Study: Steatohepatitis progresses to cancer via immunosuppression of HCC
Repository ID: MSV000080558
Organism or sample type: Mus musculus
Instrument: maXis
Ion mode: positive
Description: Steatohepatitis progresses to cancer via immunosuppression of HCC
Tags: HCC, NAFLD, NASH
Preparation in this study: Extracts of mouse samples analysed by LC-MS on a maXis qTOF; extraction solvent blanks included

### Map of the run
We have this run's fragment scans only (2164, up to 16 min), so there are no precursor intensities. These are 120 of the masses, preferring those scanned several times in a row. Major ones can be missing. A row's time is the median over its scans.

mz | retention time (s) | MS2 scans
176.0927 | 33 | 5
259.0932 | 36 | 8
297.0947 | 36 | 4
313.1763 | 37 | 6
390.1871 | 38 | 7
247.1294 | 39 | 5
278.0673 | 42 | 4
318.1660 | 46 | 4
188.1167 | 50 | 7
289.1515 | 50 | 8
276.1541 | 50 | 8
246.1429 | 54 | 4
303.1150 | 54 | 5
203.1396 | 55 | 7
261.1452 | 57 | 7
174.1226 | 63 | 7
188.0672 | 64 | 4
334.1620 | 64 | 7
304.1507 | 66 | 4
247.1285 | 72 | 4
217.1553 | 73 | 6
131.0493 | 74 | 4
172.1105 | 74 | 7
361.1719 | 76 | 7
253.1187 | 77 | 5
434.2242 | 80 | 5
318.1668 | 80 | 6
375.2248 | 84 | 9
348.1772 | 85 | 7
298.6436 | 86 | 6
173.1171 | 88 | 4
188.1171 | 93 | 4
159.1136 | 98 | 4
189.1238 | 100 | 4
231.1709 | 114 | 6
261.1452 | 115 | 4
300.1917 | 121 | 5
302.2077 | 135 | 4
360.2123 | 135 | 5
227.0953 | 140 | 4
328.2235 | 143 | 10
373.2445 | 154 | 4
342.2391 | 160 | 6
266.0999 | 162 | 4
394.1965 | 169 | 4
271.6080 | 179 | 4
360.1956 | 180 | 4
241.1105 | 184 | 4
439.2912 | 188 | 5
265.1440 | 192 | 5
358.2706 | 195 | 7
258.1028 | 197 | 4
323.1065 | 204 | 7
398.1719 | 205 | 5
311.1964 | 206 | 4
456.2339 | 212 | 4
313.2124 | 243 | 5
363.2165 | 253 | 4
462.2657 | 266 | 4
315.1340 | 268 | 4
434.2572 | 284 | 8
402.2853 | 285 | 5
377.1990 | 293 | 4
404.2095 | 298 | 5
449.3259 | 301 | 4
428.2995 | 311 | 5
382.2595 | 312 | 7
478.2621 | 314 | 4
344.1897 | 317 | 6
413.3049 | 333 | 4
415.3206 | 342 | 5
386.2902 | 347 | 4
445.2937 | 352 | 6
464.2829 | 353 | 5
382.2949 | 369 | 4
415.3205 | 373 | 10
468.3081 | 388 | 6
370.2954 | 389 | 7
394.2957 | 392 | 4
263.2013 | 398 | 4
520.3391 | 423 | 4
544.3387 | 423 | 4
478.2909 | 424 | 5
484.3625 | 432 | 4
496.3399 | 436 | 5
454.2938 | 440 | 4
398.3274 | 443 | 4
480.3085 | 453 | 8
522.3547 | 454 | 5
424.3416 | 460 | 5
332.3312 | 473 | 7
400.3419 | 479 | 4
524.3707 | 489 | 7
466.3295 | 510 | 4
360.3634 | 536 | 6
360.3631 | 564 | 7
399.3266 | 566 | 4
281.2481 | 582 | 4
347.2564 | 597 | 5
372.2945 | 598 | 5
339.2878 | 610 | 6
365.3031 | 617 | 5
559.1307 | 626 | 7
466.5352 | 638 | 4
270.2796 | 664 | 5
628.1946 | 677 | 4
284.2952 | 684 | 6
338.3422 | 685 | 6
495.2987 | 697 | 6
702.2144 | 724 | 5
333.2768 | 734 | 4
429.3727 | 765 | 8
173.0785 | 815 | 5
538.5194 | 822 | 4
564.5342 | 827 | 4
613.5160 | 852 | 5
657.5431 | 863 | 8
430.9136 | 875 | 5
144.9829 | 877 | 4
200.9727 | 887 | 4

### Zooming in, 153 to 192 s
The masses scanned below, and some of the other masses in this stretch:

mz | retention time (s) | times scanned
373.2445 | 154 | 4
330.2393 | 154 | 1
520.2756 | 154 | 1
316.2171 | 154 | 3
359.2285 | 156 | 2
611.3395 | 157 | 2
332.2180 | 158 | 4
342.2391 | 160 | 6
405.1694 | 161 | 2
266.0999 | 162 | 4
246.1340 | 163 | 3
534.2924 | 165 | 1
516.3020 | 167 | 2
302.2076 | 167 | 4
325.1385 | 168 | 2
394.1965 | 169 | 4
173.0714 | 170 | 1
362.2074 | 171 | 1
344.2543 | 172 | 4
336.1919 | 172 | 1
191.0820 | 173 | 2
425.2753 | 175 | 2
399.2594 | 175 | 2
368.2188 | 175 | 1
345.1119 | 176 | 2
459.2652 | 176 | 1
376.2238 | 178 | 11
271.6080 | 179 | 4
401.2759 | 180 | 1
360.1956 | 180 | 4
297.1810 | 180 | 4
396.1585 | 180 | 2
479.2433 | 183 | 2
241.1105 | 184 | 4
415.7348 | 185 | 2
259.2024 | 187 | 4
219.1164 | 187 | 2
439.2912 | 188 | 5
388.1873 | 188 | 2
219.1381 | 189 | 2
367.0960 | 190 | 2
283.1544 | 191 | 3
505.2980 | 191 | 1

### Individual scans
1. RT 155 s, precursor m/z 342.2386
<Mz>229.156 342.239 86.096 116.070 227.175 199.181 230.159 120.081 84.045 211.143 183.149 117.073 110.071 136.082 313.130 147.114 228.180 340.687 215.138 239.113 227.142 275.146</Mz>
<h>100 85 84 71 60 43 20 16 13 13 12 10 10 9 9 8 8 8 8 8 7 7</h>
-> Assigned ions: 229.156 C11H21N2O3+, 227.175 C12H23N2O2+, 199.181 C11H23N2O+, 120.081 C8H10N+, 116.070 C5H10NO2+, 86.096 C5H12N+. C17H32N3O4+; most likely C17H31N3O4 as [M+H]+. No structure assigned. Confidence 0.96.

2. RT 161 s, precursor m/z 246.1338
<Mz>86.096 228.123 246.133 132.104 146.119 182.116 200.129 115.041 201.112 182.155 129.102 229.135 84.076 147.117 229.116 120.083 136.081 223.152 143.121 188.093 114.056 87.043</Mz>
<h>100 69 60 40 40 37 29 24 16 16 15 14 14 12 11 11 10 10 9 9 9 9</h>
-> C11H20NO5+; most likely C11H19NO5 as [M+H]+. No structure assigned. Confidence 0.94. Class: Carboxylic acids and derivatives.
Possible structures for C11H19NO5 [M+H]+ (probability):
- 2-(4-carboxybutanoylamino)-3-methylpentanoic acid, CCC(C)C(NC(=O)CCCC(=O)O)C(=O)O 0.10
- 2-(4-carboxybutanoylamino)-4-methylpentanoic acid, CC(C)CC(NC(=O)CCCC(=O)O)C(=O)O 0.06
- none of these 0.84

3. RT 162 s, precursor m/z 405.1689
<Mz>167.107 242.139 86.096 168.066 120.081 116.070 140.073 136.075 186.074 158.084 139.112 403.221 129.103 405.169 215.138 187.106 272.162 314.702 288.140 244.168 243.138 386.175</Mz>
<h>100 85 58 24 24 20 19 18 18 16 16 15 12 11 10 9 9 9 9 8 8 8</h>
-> Fragments with one fitting formula: 116.070 C5H10NO2+, 86.096 C5H12N+. Possible markers: 86.096 (leucine or isoleucine immonium). Formula: undetermined. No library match.

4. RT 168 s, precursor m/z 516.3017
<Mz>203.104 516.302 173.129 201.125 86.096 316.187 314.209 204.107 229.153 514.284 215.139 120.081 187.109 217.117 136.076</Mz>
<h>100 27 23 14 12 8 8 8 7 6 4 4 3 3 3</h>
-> Peaks explained: 203.104 C8H15N2O4+, 173.129 C8H17N2O2+. C23H42N5O8+; most likely C23H41N5O8 as [M+H]+. No structure assigned. Confidence 0.96.

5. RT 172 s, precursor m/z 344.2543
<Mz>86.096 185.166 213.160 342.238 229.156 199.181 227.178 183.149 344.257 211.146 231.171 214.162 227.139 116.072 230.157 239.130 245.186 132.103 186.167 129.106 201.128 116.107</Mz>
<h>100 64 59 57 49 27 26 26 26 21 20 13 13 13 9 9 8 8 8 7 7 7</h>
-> Assigned product ions: 229.156 C11H21N2O3+, 227.178 C12H23N2O2+, 213.160 C11H21N2O2+, 199.181 C11H23N2O+, 185.166 C10H21N2O+, 86.096 C5H12N+. C17H34N3O4+; most likely C17H33N3O4 as [M+H]+. No structure assigned. Confidence 0.97.

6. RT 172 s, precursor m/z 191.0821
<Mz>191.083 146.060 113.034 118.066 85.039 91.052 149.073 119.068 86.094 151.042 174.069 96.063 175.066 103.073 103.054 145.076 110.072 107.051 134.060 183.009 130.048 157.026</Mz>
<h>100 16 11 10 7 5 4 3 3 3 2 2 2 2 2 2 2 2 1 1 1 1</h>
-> Assigned ions: 146.060 C9H8NO+, 113.034 C4H5N2O2+. Best ion formula, uncertain: C10H11N2O2+. Confidence 0.82.

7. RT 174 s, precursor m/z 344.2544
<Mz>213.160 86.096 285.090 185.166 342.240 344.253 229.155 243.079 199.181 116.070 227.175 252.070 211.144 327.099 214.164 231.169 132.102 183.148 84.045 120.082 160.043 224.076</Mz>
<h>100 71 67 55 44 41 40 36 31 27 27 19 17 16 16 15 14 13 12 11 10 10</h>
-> C17H34N3O4+; most likely C17H33N3O4 as [M+H]+. No structure assigned. This scan alone may not settle the call. Confidence 0.74.
Possible structures for C17H33N3O4 [M+H]+ (probability):
- Val-Ile-Ile, CCC(C)C(NC(=O)C(NC(=O)C(N)C(C)C)C(C)CC)C(=O)O 0.25
- Val-Ile-Leu, CCC(C)C(NC(=O)C(N)C(C)C)C(=O)NC(CC(C)C)C(=O)O 0.05
- Ile-Val-Ile, CCC(C)C(N)C(=O)NC(C(=O)NC(C(=O)O)C(C)CC)C(C)C 0.03
- Ile-Val-Leu, CCC(C)C(N)C(=O)NC(C(=O)NC(CC(C)C)C(=O)O)C(C)C 0.03
- Leu-Val-Ile, CCC(C)C(NC(=O)C(NC(=O)C(N)CC(C)C)C(C)C)C(=O)O 0.03
- none of these 0.61

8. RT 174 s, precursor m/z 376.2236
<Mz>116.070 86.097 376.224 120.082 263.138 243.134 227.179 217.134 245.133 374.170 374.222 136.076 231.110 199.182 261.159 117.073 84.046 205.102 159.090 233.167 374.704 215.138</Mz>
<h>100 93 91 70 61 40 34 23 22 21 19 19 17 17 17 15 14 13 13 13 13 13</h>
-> C20H30N3O4+; most likely C20H29N3O4 as [M+H]+. No structure assigned. Confidence 0.82.
Possible structures for C20H29N3O4 [M+H]+ (probability):
- Ile-Phe-Pro, CCC(C)C(N)C(=O)NC(Cc1ccccc1)C(=O)N1CCCC1C(=O)O 0.20
- Leu-Phe-Pro, CC(C)CC(N)C(=O)NC(Cc1ccccc1)C(=O)N1CCCC1C(=O)O 0.18
- Phe-Ile-Pro, CCC(C)C(NC(=O)C(N)Cc1ccccc1)C(=O)N1CCCC1C(=O)O 0.09
- Phe-Leu-Pro, CC(C)CC(NC(=O)C(N)Cc1ccccc1)C(=O)N1CCCC1C(=O)O 0.05
- none of these 0.48

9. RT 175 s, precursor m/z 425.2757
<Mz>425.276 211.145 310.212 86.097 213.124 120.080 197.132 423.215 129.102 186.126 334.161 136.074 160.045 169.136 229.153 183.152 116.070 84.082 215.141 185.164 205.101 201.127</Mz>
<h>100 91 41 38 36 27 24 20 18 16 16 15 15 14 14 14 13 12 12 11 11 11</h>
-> C21H37N4O5+; most likely C21H36N4O5 as [M+H]+. No structure assigned. Confidence 0.95.
Possible structures for C21H36N4O5 [M+H]+ (probability):
- CC(C)CC(N)C(=O)N1CCCC1C(=O)NC(C(=O)N1CCCC1C(=O)O)C(C)C (in silico) 0.09
- CCC(C)C(N)C(=O)N1CCCC1C(=O)NC(C(=O)N1CCCC1C(=O)O)C(C)C (in silico) 0.03
- none of these 0.88

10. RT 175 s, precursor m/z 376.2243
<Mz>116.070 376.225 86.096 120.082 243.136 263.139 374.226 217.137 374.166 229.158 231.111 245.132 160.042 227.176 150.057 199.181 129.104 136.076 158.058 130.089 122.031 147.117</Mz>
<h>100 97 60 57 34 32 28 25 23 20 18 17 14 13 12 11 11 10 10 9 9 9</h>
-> Fragments: 116.070 C5H10NO2+, 86.096 C5H12N+. C20H30N3O4+; most likely C20H29N3O4 as [M+H]+. No structure assigned. Confidence 0.80.
Possible structures for C20H29N3O4 [M+H]+ (probability):
- Ile-Phe-Pro, CCC(C)C(N)C(=O)NC(Cc1ccccc1)C(=O)N1CCCC1C(=O)O 0.20
- Leu-Phe-Pro, CC(C)CC(N)C(=O)NC(Cc1ccccc1)C(=O)N1CCCC1C(=O)O 0.18
- Phe-Ile-Pro, CCC(C)C(NC(=O)C(N)Cc1ccccc1)C(=O)N1CCCC1C(=O)O 0.08
- Phe-Leu-Pro, CC(C)CC(NC(=O)C(N)Cc1ccccc1)C(=O)N1CCCC1C(=O)O 0.08
- none of these 0.46

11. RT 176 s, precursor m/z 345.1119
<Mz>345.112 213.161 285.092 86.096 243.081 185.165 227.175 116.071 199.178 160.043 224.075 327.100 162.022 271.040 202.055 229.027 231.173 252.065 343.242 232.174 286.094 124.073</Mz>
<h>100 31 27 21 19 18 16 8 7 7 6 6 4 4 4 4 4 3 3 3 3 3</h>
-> Losses from the precursor: H2O to 327.100, C2H4O2 to 285.092. Best ion formula, uncertain: C14H21N2O6S+. Confidence 0.56.

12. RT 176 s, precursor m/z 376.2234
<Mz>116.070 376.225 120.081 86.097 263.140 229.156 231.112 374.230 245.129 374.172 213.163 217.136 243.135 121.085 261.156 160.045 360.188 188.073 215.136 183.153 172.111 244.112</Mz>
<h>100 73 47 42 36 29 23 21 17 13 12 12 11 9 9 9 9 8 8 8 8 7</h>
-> Best ion formula, uncertain: C20H30N3O4+. Confidence 0.60.
Possible structures for C20H29N3O4 [M+H]+ (probability):
- Ile-Phe-Pro, CCC(C)C(N)C(=O)NC(Cc1ccccc1)C(=O)N1CCCC1C(=O)O 0.20
- Leu-Phe-Pro, CC(C)CC(N)C(=O)NC(Cc1ccccc1)C(=O)N1CCCC1C(=O)O 0.16
- Phe-Leu-Pro, CC(C)CC(NC(=O)C(N)Cc1ccccc1)C(=O)N1CCCC1C(=O)O 0.08
- Phe-Ile-Pro, CCC(C)C(NC(=O)C(N)Cc1ccccc1)C(=O)N1CCCC1C(=O)O 0.05
- none of these 0.51

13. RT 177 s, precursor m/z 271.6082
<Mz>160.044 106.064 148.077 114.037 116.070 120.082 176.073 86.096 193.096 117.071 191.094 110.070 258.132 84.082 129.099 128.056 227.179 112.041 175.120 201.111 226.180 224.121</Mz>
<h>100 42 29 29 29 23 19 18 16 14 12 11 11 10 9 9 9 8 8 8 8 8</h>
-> Formula: undetermined. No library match.

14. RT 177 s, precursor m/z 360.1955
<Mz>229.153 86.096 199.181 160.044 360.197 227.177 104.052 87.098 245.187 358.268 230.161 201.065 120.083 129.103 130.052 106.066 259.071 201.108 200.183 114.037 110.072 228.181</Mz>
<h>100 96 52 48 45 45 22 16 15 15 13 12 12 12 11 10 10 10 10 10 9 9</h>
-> C16H30N3O4S+; most likely C16H29N3O4S as [M+H]+. No structure assigned. This scan alone may not settle the call. Confidence 0.87.

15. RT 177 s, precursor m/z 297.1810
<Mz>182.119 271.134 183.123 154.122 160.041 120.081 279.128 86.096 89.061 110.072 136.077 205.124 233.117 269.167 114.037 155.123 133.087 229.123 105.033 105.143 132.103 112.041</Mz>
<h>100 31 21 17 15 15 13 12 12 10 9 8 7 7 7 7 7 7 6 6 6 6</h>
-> C15H25N2O4+; most likely C15H24N2O4 as [M+H]+. No structure assigned. This scan alone may not settle the call. Confidence 0.74.

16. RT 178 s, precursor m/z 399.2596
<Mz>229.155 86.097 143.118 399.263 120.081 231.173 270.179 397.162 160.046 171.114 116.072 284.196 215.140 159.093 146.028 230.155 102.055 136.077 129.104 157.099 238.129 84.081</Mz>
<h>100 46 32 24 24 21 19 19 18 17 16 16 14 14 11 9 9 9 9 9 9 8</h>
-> Fragment formulas: 229.155 C11H21N2O3+, 143.118 C7H15N2O+, 120.081 C8H10N+, 86.097 C5H12N+. C19H35N4O5+; most likely C19H34N4O5 as [M+H]+. No structure assigned. Confidence 0.89.

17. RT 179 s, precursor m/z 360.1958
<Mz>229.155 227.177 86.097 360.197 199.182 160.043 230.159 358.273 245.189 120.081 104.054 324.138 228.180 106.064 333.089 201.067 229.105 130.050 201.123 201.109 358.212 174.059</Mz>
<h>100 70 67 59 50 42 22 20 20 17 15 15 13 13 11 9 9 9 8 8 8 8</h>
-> C16H30N3O4S+; most likely C16H29N3O4S as [M+H]+. No structure assigned. Confidence 0.77.
Possible structures for C16H29N3O4S [M+H]+ (probability):
- Met-Pro-Ile, CCC(C)C(NC(=O)C1CCCN1C(=O)C(N)CCSC)C(=O)O 0.15
- Met-Pro-Leu, CSCCC(N)C(=O)N1CCCC1C(=O)NC(CC(C)C)C(=O)O 0.05
- none of these 0.80

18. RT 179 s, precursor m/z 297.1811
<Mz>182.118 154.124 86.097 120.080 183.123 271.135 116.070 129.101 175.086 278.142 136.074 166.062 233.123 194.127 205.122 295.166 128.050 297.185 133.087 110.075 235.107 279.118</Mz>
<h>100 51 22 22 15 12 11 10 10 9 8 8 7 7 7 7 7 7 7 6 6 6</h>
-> Peaks explained: 182.118 C10H16NO2+, 154.124 C9H16NO+, 129.101 C6H13N2O+, 120.080 C8H10N+, 116.070 C5H10NO2+, 86.097 C5H12N+. Best ion formula, uncertain: C15H25N2O4+. Confidence 0.58.

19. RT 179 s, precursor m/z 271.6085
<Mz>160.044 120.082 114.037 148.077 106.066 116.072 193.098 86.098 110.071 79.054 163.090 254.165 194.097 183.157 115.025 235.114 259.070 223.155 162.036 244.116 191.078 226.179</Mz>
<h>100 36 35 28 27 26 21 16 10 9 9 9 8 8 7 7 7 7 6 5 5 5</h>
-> Formula: undetermined. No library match.

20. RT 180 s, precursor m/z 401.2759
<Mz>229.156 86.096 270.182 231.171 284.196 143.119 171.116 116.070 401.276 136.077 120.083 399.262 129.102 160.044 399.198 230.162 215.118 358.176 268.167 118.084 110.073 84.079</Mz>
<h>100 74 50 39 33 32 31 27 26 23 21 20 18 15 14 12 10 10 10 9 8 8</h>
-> Peaks explained: 270.182 C13H24N3O3+, 229.156 C11H21N2O3+, 86.096 C5H12N+. C19H37N4O5+; most likely C19H36N4O5 as [M+H]+. No structure assigned. Confidence 0.93.

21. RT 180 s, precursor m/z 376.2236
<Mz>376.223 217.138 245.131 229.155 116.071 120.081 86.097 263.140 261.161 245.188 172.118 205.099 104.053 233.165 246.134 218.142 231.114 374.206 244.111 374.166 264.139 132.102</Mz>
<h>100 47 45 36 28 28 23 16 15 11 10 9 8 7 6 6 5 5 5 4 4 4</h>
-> C20H30N3O4+; most likely C20H29N3O4 as [M+H]+. No structure assigned. This scan alone may not settle the call. Confidence 0.74.
Possible structures for C20H29N3O4 [M+H]+ (probability):
- Phe-Pro-Ile, CCC(C)C(NC(=O)C1CCCN1C(=O)C(N)Cc1ccccc1)C(=O)O 0.10
- Leu-Pro-Phe, CC(C)CC(N)C(=O)N1CCCC1C(=O)NC(Cc1ccccc1)C(=O)O 0.05
- Ile-Phe-Pro, CCC(C)C(N)C(=O)NC(Cc1ccccc1)C(=O)N1CCCC1C(=O)O 0.04
- Leu-Phe-Pro, CC(C)CC(N)C(=O)NC(Cc1ccccc1)C(=O)N1CCCC1C(=O)O 0.04
- none of these 0.77

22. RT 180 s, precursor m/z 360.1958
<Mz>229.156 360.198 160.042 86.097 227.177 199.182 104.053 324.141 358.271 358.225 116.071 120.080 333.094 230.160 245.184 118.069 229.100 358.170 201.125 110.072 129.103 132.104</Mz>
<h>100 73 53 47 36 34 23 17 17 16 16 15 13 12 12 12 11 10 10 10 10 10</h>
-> C16H30N3O4S+; most likely C16H29N3O4S as [M+H]+. No structure assigned. This scan alone may not settle the call. Confidence 0.88.

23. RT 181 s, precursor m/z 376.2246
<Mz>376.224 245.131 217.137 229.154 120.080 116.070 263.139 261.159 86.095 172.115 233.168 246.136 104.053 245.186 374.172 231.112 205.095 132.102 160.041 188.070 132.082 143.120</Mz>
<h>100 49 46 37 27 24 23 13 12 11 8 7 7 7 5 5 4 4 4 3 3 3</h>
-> C20H30N3O4+; most likely C20H29N3O4 as [M+H]+. No structure assigned. This scan alone may not settle the call. Confidence 0.74.
Possible structures for C20H29N3O4 [M+H]+ (probability):
- Phe-Pro-Ile, CCC(C)C(NC(=O)C1CCCN1C(=O)C(N)Cc1ccccc1)C(=O)O 0.10
- Leu-Pro-Phe, CC(C)CC(N)C(=O)N1CCCC1C(=O)NC(Cc1ccccc1)C(=O)O 0.05
- Ile-Phe-Pro, CCC(C)C(N)C(=O)NC(Cc1ccccc1)C(=O)N1CCCC1C(=O)O 0.04
- Leu-Phe-Pro, CC(C)CC(N)C(=O)NC(Cc1ccccc1)C(=O)N1CCCC1C(=O)O 0.04
- none of these 0.77

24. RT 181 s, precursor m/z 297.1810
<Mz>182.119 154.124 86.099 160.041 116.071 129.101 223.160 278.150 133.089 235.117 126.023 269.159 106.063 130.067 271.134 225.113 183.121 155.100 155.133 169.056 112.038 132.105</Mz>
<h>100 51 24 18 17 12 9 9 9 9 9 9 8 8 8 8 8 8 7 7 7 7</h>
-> C15H25N2O4+; most likely C15H24N2O4 as [M+H]+. No structure assigned. This scan alone may not settle the call. Confidence 0.77.

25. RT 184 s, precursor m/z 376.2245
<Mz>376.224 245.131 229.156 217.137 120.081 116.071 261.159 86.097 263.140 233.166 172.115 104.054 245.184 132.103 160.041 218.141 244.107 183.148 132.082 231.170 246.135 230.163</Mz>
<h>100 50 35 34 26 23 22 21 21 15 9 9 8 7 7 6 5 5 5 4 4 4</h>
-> C20H30N3O4+; most likely C20H29N3O4 as [M+H]+. No structure assigned. This scan alone may not settle the call. Confidence 0.76.
Possible structures for C20H29N3O4 [M+H]+ (probability):
- Phe-Pro-Ile, CCC(C)C(NC(=O)C1CCCN1C(=O)C(N)Cc1ccccc1)C(=O)O 0.31
- none of these 0.69

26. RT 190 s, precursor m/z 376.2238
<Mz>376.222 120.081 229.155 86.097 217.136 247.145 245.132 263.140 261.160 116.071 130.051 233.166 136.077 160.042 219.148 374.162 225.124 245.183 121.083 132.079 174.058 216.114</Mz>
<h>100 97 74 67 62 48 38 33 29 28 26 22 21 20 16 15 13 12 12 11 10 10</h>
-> C20H30N3O4+; most likely C20H29N3O4 as [M+H]+. No structure assigned. This scan alone may not settle the call. Confidence 0.77.
Possible structures for C20H29N3O4 [M+H]+ (probability):
- Phe-Pro-Ile, CCC(C)C(NC(=O)C1CCCN1C(=O)C(N)Cc1ccccc1)C(=O)O 0.17
- Leu-Phe-Pro, CC(C)CC(N)C(=O)NC(Cc1ccccc1)C(=O)N1CCCC1C(=O)O 0.04
- Ile-Phe-Pro, CCC(C)C(N)C(=O)NC(Cc1ccccc1)C(=O)N1CCCC1C(=O)O 0.03
- none of these 0.76

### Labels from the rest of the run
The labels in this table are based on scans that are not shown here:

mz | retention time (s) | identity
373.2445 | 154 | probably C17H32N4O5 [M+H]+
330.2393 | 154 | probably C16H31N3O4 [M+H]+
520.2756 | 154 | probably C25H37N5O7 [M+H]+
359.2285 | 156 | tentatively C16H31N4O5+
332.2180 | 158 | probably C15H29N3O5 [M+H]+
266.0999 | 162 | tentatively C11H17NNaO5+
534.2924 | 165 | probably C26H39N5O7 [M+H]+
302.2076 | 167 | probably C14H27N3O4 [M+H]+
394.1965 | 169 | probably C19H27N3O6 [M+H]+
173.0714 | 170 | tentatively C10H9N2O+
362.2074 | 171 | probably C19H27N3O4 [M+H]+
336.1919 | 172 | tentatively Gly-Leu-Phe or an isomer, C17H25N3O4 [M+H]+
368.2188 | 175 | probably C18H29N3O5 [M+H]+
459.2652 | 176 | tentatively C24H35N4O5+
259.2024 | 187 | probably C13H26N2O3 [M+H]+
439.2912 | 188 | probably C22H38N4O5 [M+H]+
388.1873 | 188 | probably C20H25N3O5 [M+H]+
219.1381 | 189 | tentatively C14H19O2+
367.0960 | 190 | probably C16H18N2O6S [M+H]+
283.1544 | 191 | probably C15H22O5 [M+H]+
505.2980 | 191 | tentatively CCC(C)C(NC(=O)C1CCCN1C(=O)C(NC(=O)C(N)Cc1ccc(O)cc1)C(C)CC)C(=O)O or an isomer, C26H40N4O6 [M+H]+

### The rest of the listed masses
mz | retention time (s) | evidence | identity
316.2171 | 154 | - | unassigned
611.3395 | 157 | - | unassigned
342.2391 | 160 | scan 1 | probably C17H31N3O4 [M+H]+
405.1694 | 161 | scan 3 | unassigned
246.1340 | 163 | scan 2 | probably C11H19NO5 [M+H]+
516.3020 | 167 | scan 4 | probably C23H41N5O8 [M+H]+
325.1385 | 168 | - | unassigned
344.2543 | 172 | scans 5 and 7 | probably C17H33N3O4 [M+H]+
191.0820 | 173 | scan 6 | tentatively C10H11N2O2+
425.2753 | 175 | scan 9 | probably C21H36N4O5 [M+H]+
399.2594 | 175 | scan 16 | probably C19H34N4O5 [M+H]+
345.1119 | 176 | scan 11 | tentatively C14H21N2O6S+
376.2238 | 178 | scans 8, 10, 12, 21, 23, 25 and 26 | probably C20H29N3O4 [M+H]+
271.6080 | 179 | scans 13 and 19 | unassigned
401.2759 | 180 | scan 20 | probably C19H36N4O5 [M+H]+
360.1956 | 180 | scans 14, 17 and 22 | probably C16H29N3O4S [M+H]+
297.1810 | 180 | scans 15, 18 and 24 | probably C15H24N2O4 [M+H]+
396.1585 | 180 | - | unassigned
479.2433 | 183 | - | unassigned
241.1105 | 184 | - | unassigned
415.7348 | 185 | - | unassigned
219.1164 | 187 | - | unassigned